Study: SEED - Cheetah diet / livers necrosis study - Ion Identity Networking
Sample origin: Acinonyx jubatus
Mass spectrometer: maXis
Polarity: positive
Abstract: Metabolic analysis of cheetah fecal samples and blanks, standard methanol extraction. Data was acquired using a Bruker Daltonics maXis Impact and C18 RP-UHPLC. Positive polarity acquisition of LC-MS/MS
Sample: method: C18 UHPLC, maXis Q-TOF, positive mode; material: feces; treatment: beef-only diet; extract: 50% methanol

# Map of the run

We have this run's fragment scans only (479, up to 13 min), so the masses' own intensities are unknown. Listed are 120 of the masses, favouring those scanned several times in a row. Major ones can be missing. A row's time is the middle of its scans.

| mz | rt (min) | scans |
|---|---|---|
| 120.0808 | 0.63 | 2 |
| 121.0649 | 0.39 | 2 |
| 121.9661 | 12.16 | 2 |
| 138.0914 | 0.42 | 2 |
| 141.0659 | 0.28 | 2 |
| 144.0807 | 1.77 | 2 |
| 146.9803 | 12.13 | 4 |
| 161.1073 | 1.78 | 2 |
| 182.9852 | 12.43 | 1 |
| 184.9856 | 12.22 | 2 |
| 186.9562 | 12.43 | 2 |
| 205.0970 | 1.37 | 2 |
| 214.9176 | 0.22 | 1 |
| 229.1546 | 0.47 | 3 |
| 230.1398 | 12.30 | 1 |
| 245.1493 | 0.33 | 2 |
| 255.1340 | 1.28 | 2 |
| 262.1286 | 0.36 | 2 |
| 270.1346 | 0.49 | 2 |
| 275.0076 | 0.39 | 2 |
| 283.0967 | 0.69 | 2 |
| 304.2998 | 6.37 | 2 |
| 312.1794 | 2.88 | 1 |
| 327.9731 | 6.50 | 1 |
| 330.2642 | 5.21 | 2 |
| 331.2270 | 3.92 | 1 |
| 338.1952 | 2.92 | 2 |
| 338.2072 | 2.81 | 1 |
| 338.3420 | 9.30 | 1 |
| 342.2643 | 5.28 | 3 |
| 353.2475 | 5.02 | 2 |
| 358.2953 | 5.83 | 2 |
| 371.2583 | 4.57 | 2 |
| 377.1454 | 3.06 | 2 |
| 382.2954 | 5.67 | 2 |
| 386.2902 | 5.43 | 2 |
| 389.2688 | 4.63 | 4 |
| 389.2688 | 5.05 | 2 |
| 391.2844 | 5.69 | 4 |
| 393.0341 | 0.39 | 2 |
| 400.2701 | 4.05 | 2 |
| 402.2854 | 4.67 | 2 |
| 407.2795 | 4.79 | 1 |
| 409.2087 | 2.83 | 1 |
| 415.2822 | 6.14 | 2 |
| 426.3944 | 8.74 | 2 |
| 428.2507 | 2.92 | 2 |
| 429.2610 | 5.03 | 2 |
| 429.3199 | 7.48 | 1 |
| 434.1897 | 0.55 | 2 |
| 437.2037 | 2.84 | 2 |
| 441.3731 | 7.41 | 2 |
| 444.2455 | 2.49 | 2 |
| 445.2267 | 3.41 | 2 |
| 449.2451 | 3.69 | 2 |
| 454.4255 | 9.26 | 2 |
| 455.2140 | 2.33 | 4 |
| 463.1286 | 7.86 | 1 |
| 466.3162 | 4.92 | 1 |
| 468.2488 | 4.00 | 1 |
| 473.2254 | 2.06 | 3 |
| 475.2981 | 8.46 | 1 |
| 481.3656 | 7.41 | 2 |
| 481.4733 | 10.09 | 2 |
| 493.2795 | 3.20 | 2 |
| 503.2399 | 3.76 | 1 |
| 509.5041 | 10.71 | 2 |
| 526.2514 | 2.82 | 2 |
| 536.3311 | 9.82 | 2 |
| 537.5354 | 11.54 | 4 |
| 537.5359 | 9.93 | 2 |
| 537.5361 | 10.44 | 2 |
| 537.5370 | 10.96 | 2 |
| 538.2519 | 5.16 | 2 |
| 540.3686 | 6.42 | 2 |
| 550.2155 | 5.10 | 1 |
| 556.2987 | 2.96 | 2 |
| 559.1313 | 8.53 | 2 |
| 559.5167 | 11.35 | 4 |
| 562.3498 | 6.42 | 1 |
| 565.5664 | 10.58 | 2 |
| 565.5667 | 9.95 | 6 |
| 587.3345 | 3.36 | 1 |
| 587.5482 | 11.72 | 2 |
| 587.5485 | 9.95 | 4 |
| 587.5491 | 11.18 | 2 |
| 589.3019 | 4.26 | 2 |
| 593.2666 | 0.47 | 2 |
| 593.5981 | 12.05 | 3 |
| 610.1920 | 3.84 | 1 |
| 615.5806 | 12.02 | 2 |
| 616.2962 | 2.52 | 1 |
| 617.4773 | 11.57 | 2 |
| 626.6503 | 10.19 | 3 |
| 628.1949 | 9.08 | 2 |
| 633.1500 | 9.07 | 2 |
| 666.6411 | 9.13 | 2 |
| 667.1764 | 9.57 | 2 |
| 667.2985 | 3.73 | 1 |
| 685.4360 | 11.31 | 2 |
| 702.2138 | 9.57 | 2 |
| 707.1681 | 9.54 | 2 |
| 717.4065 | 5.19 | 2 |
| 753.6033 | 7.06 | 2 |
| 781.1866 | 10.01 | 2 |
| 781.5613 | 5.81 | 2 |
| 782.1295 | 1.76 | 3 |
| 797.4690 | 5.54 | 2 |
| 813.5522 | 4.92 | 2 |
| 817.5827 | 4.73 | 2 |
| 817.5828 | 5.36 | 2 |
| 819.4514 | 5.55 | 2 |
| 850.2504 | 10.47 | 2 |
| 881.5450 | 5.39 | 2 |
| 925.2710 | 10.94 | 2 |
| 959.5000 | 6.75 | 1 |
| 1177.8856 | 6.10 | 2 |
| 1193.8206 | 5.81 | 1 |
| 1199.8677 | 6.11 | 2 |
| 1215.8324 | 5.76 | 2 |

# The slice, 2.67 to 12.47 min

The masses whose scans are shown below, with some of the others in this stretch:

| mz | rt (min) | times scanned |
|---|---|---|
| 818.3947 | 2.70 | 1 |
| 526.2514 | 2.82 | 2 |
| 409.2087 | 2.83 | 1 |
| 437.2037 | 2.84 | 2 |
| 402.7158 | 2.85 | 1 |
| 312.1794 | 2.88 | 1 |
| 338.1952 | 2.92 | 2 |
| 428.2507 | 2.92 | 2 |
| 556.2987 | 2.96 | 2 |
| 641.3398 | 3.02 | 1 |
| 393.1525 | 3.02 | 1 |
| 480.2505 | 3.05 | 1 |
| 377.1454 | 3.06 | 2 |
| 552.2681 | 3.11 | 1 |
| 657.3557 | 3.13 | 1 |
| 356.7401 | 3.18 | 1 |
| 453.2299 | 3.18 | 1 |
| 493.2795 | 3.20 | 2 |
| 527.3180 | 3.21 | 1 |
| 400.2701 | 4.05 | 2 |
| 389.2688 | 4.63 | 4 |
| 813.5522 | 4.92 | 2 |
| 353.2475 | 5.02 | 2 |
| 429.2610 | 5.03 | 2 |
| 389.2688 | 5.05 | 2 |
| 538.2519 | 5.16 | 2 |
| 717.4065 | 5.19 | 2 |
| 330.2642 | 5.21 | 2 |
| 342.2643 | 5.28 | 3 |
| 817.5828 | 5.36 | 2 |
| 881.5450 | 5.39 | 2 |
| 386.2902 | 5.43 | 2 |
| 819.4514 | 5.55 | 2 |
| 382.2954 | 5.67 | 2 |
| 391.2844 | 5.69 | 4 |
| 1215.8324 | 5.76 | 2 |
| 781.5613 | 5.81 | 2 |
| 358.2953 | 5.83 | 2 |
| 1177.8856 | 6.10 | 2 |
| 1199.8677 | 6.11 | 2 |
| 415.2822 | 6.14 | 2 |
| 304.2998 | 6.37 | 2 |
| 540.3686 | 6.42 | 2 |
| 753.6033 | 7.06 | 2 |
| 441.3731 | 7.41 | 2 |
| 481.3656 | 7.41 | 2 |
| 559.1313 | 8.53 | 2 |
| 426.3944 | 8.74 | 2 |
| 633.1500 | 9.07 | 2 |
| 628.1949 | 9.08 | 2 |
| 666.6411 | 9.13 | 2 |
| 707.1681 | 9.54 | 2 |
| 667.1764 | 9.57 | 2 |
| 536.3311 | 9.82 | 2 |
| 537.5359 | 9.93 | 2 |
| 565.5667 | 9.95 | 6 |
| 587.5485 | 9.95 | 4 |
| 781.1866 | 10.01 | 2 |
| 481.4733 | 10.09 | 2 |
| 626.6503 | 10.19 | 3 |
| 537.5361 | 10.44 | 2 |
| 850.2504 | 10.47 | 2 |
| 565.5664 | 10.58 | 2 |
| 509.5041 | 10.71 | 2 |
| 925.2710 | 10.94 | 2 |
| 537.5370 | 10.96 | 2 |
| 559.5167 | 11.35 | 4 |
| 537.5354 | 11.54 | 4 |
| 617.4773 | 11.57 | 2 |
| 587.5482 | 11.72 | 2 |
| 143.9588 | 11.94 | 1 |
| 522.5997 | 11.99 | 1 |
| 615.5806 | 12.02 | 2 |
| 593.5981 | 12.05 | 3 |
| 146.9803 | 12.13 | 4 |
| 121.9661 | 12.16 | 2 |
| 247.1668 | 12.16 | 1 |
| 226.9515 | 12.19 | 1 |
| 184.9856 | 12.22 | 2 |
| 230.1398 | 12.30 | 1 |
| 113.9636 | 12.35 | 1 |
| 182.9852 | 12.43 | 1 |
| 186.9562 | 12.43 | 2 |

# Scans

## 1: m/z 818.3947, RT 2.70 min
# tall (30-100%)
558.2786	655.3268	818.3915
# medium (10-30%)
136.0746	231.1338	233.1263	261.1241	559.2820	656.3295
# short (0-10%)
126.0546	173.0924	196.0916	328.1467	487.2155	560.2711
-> Low-mass fragments fit 173.0924 C7H13N2O3+, 126.0546 C6H8NO2+. No confident formula. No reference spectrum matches.

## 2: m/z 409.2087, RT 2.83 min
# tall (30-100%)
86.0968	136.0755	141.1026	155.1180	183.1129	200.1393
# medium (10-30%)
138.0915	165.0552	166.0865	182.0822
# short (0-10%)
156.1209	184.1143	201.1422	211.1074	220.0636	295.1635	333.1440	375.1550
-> Assigned product ions: 200.1393 C9H18N3O2+, 183.1129 C9H15N2O2+, 155.1180 C8H15N2O+, 86.0968 C5H12N+. Tentatively Asn-Leu-Tyr, CC(C)CC(NC(=O)C(N)CC(N)=O)C(=O)NC(Cc1ccc(O)cc1)C(=O)O or a related isomer (C19H28N4O6, [M+H]+). Class: Polypeptides.
Chance of each structure for C19H28N4O6 [M+H]+:
- 0.42 Asn-Leu-Tyr, CC(C)CC(NC(=O)C(N)CC(N)=O)C(=O)NC(Cc1ccc(O)cc1)C(=O)O
- 0.10 Asn-Ile-Tyr, CCC(C)C(NC(=O)C(N)CC(N)=O)C(=O)NC(Cc1ccc(O)cc1)C(=O)O
- 0.48 something else

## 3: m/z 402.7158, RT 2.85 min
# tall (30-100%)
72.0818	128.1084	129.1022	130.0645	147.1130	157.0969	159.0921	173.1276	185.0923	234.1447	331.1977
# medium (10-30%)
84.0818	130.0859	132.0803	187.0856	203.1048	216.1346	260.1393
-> Low-mass fragments fit 159.0921 C10H11N2+, 157.0969 C7H13N2O2+, 147.1130 C6H15N2O2+, 130.0859 C6H12NO2+, 129.1022 C6H13N2O+. Possible markers: 159.0921 (tryptophan immonium). No confident formula. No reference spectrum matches.

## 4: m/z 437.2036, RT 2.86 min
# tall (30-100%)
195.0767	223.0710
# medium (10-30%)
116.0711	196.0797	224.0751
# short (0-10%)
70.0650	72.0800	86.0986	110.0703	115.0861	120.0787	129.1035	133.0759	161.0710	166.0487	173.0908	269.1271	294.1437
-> Fragment formulas: 223.0710 C10H11N2O4+, 195.0767 C9H11N2O3+, 116.0711 C5H10NO2+, 70.0650 C4H8N+. Ion formula probably C20H29N4O7+.

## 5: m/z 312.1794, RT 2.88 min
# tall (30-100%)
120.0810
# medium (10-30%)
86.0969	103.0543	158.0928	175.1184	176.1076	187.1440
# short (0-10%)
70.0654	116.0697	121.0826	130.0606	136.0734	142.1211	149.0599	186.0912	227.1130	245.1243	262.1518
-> Low-mass fragments fit 120.0810 C8H10N+, 103.0543 C8H7+, 86.0969 C5H12N+, 70.0654 C4H8N+. Possible markers: 120.0810 (phenylalanine immonium). No confident formula. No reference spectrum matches.

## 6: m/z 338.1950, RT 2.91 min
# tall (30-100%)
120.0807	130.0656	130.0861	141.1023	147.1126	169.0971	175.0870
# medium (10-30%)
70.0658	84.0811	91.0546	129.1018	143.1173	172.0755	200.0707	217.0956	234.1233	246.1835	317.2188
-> Low-mass fragments fit 147.1126 C6H15N2O2+, 141.1023 C7H13N2O+, 130.0861 C6H12NO2+, 130.0656 C9H8N+, 120.0807 C8H10N+. Possible markers: 130.0656 (indole methylene), 120.0807 (phenylalanine immonium). No confident formula. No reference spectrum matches.

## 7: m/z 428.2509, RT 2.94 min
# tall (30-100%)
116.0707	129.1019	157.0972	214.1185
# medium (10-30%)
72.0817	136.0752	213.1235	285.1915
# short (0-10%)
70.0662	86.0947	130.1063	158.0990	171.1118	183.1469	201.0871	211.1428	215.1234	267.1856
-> Peaks explained: 157.0972 C7H13N2O2+, 129.1019 C6H13N2O+. Tentatively CC(C)C(NC(=O)CN)C(=O)NCC(=O)NC(C(=O)N1CCCC1C(=O)O)C(C)C or a related isomer (C19H33N5O6, [M+H]+). Class: Polypeptides.

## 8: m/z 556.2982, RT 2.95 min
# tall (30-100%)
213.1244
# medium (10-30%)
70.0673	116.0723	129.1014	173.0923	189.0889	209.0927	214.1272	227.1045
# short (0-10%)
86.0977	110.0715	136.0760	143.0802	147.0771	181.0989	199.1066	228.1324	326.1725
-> Likely formula C25H41N5O9 ([M+H]+, ion C25H42N5O9+). This scan alone may not settle the call.
Chance of each structure for C25H41N5O9 [M+H]+:
- 0.19 CC(=O)NC(C(=O)NC(C(=O)NC(C(=O)N1CCCC1C(=O)N1CCCC1C(=O)O)C(C)C)C(C)O)C(C)O (in silico)
- 0.81 something else

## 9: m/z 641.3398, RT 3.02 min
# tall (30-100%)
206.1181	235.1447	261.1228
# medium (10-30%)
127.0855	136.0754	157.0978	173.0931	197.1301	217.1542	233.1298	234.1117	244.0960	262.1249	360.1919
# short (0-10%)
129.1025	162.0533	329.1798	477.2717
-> Low-mass fragments fit 136.0754 C8H10NO+, 129.1025 C6H13N2O+. No confident formula. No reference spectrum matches.

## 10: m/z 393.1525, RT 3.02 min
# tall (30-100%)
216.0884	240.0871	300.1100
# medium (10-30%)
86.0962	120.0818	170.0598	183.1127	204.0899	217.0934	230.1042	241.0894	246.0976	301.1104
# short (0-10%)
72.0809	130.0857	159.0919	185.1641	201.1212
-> Fragment formulas: 300.1100 C14H14N5O3+, 240.0871 C11H14NO5+, 230.1042 C11H12N5O+, 216.0884 C10H10N5O+, 120.0818 C8H10N+, 86.0962 C5H12N+. Tentatively COC(=O)NC(C(=O)OC)C(O)Cc1c(C)nc2n(C)c3nc[nH]c3c(=O)n12 (C16H20N6O6, [M+H]+).
Chance of each structure for C16H20N6O6 [M+H]+:
- 0.53 COC(=O)NC(C(=O)OC)C(O)Cc1c(C)nc2n(C)c3nc[nH]c3c(=O)n12
- 0.47 something else

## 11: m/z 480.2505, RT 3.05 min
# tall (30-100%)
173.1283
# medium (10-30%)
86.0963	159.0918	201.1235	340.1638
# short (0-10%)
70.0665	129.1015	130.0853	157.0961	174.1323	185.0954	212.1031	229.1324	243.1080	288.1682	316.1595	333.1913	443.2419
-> Low-mass fragments fit 173.1283 C8H17N2O2+, 159.0918 C10H11N2+, 86.0963 C5H12N+. Possible markers: 86.0963 (leucine or isoleucine immonium). No confident formula. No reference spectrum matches.

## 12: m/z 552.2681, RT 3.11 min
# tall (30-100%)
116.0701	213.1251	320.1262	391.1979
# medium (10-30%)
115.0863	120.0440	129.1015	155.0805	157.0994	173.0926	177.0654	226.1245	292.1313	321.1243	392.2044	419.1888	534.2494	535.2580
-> Low-mass fragments fit 173.0926 C7H13N2O3+, 120.0440 C7H6NO+, 115.0863 C5H11N2O+. No confident formula. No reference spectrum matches.

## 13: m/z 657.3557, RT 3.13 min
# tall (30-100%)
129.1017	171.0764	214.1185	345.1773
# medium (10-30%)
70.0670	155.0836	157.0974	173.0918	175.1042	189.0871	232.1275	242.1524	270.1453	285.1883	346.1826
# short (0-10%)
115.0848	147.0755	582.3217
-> Assigned ions: 214.1185 C9H16N3O3+, 171.0764 C7H11N2O3+, 157.0974 C7H13N2O2+, 129.1017 C6H13N2O+. Ion formula probably C28H49N8O10+.

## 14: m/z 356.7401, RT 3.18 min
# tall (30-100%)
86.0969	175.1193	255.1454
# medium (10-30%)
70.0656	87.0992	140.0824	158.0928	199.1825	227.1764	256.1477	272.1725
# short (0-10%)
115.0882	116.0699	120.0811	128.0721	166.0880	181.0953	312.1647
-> Low-mass fragments fit 140.0824 C6H10N3O+, 120.0811 C8H10N+, 86.0969 C5H12N+, 70.0656 C4H8N+. Possible markers: 86.0969 (leucine or isoleucine immonium). No confident formula. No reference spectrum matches.

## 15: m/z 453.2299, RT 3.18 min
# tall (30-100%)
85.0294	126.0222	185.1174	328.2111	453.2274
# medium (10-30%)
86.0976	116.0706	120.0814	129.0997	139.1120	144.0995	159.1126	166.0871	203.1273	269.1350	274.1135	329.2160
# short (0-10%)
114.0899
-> Low-mass fragments fit 159.1126 C7H15N2O2+, 139.1120 C9H15O+, 116.0706 C5H10NO2+. No confident formula. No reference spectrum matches.

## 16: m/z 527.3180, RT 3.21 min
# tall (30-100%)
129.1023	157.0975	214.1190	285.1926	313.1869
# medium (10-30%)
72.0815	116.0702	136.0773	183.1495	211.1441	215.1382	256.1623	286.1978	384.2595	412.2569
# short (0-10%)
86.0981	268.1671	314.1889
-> Peaks explained: 313.1869 C14H25N4O4+, 129.1023 C6H13N2O+. Likely formula C24H42N6O7 ([M+H]+, ion C24H43N6O7+). Class: Polypeptides.
Chance of each structure for C24H42N6O7 [M+H]+:
- 0.15 CC(C)C(NC(=O)CN)C(=O)NCC(=O)NC(C(=O)NC(C(=O)N1CCCC1C(=O)O)C(C)C)C(C)C (in silico)
- 0.85 something else

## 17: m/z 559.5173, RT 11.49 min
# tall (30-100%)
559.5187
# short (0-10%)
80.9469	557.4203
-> The ion is C34H68N2NaO2+. Another ion of the same compound would help confirm this.

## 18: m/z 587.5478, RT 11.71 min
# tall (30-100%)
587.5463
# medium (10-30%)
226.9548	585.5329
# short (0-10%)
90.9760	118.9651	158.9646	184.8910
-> Likely inorganic or metal-containing ion.

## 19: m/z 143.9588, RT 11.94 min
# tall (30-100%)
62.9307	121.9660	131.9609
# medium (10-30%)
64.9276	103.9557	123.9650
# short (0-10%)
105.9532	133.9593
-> Likely inorganic or metal-containing ion.

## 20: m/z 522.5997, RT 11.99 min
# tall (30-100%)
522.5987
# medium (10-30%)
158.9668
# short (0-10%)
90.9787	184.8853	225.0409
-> Likely inorganic or metal-containing ion.

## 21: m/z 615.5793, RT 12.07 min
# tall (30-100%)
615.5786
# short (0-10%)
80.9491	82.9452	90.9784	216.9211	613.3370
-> The ion is C38H76N2NaO2+. Another ion of the same compound would help confirm this.

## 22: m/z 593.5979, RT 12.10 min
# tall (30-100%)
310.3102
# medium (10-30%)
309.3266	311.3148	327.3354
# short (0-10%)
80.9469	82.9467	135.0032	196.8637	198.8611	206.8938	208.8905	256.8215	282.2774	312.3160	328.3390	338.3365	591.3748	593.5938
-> Ion formula probably C38H77N2O2+. This spectrum alone may not be enough to confirm it.
Chance of each structure for C38H76N2O2 [M+H]+:
- 0.52 CCCCCCCCCCCCCCCCCC(=O)NCCNC(=O)CCCCCCCCCCCCCCCCC
- 0.03 N-(2-aminoethyl)-N-octadecanoyloctadecanamide, CCCCCCCCCCCCCCCCCC(=O)N(CCN)C(=O)CCCCCCCCCCCCCCCCC
- 0.45 something else

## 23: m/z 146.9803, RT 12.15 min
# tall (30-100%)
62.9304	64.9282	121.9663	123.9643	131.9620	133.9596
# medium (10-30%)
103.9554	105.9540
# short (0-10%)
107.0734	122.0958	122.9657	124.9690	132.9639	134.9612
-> Likely inorganic or metal-containing ion.

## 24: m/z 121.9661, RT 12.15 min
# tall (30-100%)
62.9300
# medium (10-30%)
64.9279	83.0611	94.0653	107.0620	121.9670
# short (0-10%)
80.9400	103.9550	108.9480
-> Likely inorganic or metal-containing ion.

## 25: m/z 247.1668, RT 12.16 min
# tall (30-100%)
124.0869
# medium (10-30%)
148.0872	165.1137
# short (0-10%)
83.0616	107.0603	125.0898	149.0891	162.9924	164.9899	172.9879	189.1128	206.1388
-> Fragments: 165.1137 C8H13N4+, 148.0872 C8H10N3+, 124.0869 C6H10N3+. Ion formula probably C12H19N6+.

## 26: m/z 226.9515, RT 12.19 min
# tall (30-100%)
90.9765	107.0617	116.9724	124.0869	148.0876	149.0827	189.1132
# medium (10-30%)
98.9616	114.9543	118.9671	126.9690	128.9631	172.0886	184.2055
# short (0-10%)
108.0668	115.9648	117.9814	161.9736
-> Likely salt cluster ion. This scan alone may not settle the call.

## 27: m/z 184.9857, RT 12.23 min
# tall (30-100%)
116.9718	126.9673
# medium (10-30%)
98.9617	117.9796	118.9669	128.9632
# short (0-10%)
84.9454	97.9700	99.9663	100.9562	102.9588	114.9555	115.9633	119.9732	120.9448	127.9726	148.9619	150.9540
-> Likely inorganic or metal-containing ion.

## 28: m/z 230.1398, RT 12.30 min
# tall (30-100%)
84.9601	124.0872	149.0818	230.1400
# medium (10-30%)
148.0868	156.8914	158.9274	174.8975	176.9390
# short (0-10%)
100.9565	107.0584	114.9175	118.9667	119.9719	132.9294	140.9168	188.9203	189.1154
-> Ion formula probably C12H16N5+. This scan alone may not settle the call.

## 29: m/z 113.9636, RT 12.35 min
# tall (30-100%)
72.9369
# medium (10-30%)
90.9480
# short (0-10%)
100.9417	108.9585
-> Likely inorganic or metal-containing ion.

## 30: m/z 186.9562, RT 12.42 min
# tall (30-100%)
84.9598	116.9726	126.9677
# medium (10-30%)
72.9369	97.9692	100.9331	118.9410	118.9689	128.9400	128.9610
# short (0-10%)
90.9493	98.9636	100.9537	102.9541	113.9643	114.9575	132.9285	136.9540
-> Likely inorganic or metal-containing ion.

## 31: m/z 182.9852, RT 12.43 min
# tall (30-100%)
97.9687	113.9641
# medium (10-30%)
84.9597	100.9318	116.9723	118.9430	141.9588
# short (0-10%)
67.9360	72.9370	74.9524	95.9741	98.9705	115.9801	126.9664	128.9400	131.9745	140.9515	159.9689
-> Likely inorganic or metal-containing ion.

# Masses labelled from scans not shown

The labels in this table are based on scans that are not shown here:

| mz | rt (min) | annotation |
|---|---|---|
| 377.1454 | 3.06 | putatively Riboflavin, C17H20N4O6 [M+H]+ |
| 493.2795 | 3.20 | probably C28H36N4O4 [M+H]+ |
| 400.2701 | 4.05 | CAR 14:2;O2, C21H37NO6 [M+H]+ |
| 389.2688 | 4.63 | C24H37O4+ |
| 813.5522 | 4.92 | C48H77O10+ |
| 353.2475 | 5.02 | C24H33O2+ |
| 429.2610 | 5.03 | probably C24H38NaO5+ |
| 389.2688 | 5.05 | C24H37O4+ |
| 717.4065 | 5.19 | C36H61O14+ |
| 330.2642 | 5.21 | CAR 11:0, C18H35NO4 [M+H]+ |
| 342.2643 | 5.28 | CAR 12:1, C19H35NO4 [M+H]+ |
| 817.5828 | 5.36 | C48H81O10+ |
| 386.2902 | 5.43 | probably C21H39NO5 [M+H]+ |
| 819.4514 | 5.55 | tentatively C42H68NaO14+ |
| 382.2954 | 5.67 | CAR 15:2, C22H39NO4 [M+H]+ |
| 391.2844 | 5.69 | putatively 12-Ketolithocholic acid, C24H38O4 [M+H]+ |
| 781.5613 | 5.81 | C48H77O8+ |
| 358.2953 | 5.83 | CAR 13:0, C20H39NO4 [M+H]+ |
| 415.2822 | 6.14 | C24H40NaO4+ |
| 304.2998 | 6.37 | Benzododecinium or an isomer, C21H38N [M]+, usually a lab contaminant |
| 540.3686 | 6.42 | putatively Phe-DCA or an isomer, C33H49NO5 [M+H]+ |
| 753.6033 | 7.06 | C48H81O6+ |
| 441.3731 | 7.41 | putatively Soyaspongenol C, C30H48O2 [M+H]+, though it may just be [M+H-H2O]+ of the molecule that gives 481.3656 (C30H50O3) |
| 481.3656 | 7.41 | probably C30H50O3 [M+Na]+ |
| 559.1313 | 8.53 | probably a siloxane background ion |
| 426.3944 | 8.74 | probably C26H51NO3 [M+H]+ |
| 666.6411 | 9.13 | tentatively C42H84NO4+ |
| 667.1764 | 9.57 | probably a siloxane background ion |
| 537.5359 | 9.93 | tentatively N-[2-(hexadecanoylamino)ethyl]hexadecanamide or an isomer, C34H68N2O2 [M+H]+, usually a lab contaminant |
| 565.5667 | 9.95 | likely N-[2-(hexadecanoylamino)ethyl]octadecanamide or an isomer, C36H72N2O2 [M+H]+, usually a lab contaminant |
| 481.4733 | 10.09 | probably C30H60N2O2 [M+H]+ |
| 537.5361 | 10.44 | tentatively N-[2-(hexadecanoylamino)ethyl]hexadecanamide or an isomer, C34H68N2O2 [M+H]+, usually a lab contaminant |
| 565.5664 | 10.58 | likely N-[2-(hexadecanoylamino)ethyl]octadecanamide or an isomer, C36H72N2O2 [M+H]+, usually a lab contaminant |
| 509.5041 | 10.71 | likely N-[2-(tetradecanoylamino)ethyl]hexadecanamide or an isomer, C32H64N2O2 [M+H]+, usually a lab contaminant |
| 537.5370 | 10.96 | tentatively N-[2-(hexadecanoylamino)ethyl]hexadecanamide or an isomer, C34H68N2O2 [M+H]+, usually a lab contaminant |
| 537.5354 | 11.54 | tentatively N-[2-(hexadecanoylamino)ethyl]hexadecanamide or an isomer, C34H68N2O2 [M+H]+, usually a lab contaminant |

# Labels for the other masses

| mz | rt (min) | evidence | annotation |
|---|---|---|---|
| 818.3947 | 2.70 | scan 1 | no label |
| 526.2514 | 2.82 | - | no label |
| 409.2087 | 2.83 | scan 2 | tentatively Asn-Leu-Tyr or an isomer, C19H28N4O6 [M+H]+ |
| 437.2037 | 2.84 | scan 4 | tentatively C20H29N4O7+ |
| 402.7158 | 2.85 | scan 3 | no label |
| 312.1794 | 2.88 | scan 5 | no label |
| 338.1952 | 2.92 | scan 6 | no label |
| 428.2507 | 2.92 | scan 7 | tentatively CC(C)C(NC(=O)CN)C(=O)NCC(=O)NC(C(=O)N1CCCC1C(=O)O)C(C)C or an isomer, C19H33N5O6 [M+H]+ |
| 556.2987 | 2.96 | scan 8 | probably C25H41N5O9 [M+H]+ |
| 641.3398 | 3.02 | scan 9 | no label |
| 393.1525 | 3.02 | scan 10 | tentatively COC(=O)NC(C(=O)OC)C(O)Cc1c(C)nc2n(C)c3nc[nH]c3c(=O)n12, C16H20N6O6 [M+H]+ |
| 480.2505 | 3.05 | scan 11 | no label |
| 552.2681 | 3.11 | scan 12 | no label |
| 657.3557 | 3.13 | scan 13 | tentatively C28H49N8O10+ |
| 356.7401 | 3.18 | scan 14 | no label |
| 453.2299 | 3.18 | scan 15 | no label |
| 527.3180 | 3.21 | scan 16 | probably C24H42N6O7 [M+H]+ |
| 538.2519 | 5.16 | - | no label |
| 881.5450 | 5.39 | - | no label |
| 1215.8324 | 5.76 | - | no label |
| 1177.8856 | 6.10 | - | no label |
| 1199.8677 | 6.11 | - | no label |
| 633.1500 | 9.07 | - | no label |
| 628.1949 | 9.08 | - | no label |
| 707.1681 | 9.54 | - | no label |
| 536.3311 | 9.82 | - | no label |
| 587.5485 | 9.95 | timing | probably [M+Na]+ of the molecule that gives 565.5667 (likely N-[2-(hexadecanoylamino)ethyl]octadecanamide or an isomer), usually a lab contaminant |
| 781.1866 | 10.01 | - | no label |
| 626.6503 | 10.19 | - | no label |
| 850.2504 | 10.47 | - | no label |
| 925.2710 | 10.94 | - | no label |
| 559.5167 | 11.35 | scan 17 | probably C34H68N2NaO2+ |
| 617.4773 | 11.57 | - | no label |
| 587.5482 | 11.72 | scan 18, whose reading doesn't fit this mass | no label |
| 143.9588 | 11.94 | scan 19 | probably an inorganic or metal-containing ion |
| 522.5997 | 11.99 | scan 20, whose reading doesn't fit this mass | no label |
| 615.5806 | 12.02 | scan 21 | probably C38H76N2NaO2+ |
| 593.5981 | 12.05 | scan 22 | tentatively C38H77N2O2+ |
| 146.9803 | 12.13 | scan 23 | probably an inorganic or metal-containing ion |
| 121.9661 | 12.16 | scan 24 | probably an inorganic or metal-containing ion |
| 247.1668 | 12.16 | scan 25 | tentatively C12H19N6+ |
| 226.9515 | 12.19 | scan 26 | probably a salt cluster ion |
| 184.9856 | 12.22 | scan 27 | probably an inorganic or metal-containing ion |
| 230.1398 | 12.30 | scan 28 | tentatively C12H16N5+ |
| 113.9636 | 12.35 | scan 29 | probably an inorganic or metal-containing ion |
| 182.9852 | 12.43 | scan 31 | probably an inorganic or metal-containing ion |
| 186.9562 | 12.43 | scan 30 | probably an inorganic or metal-containing ion |

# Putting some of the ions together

- At 9.95 min, 2 masses probably come from one molecule, likely N-[2-(hexadecanoylamino)ethyl]octadecanamide or an isomer (C36H72N2O2), usually a lab contaminant: 565.5667 [M+H]+ and 587.5485 [M+Na]+.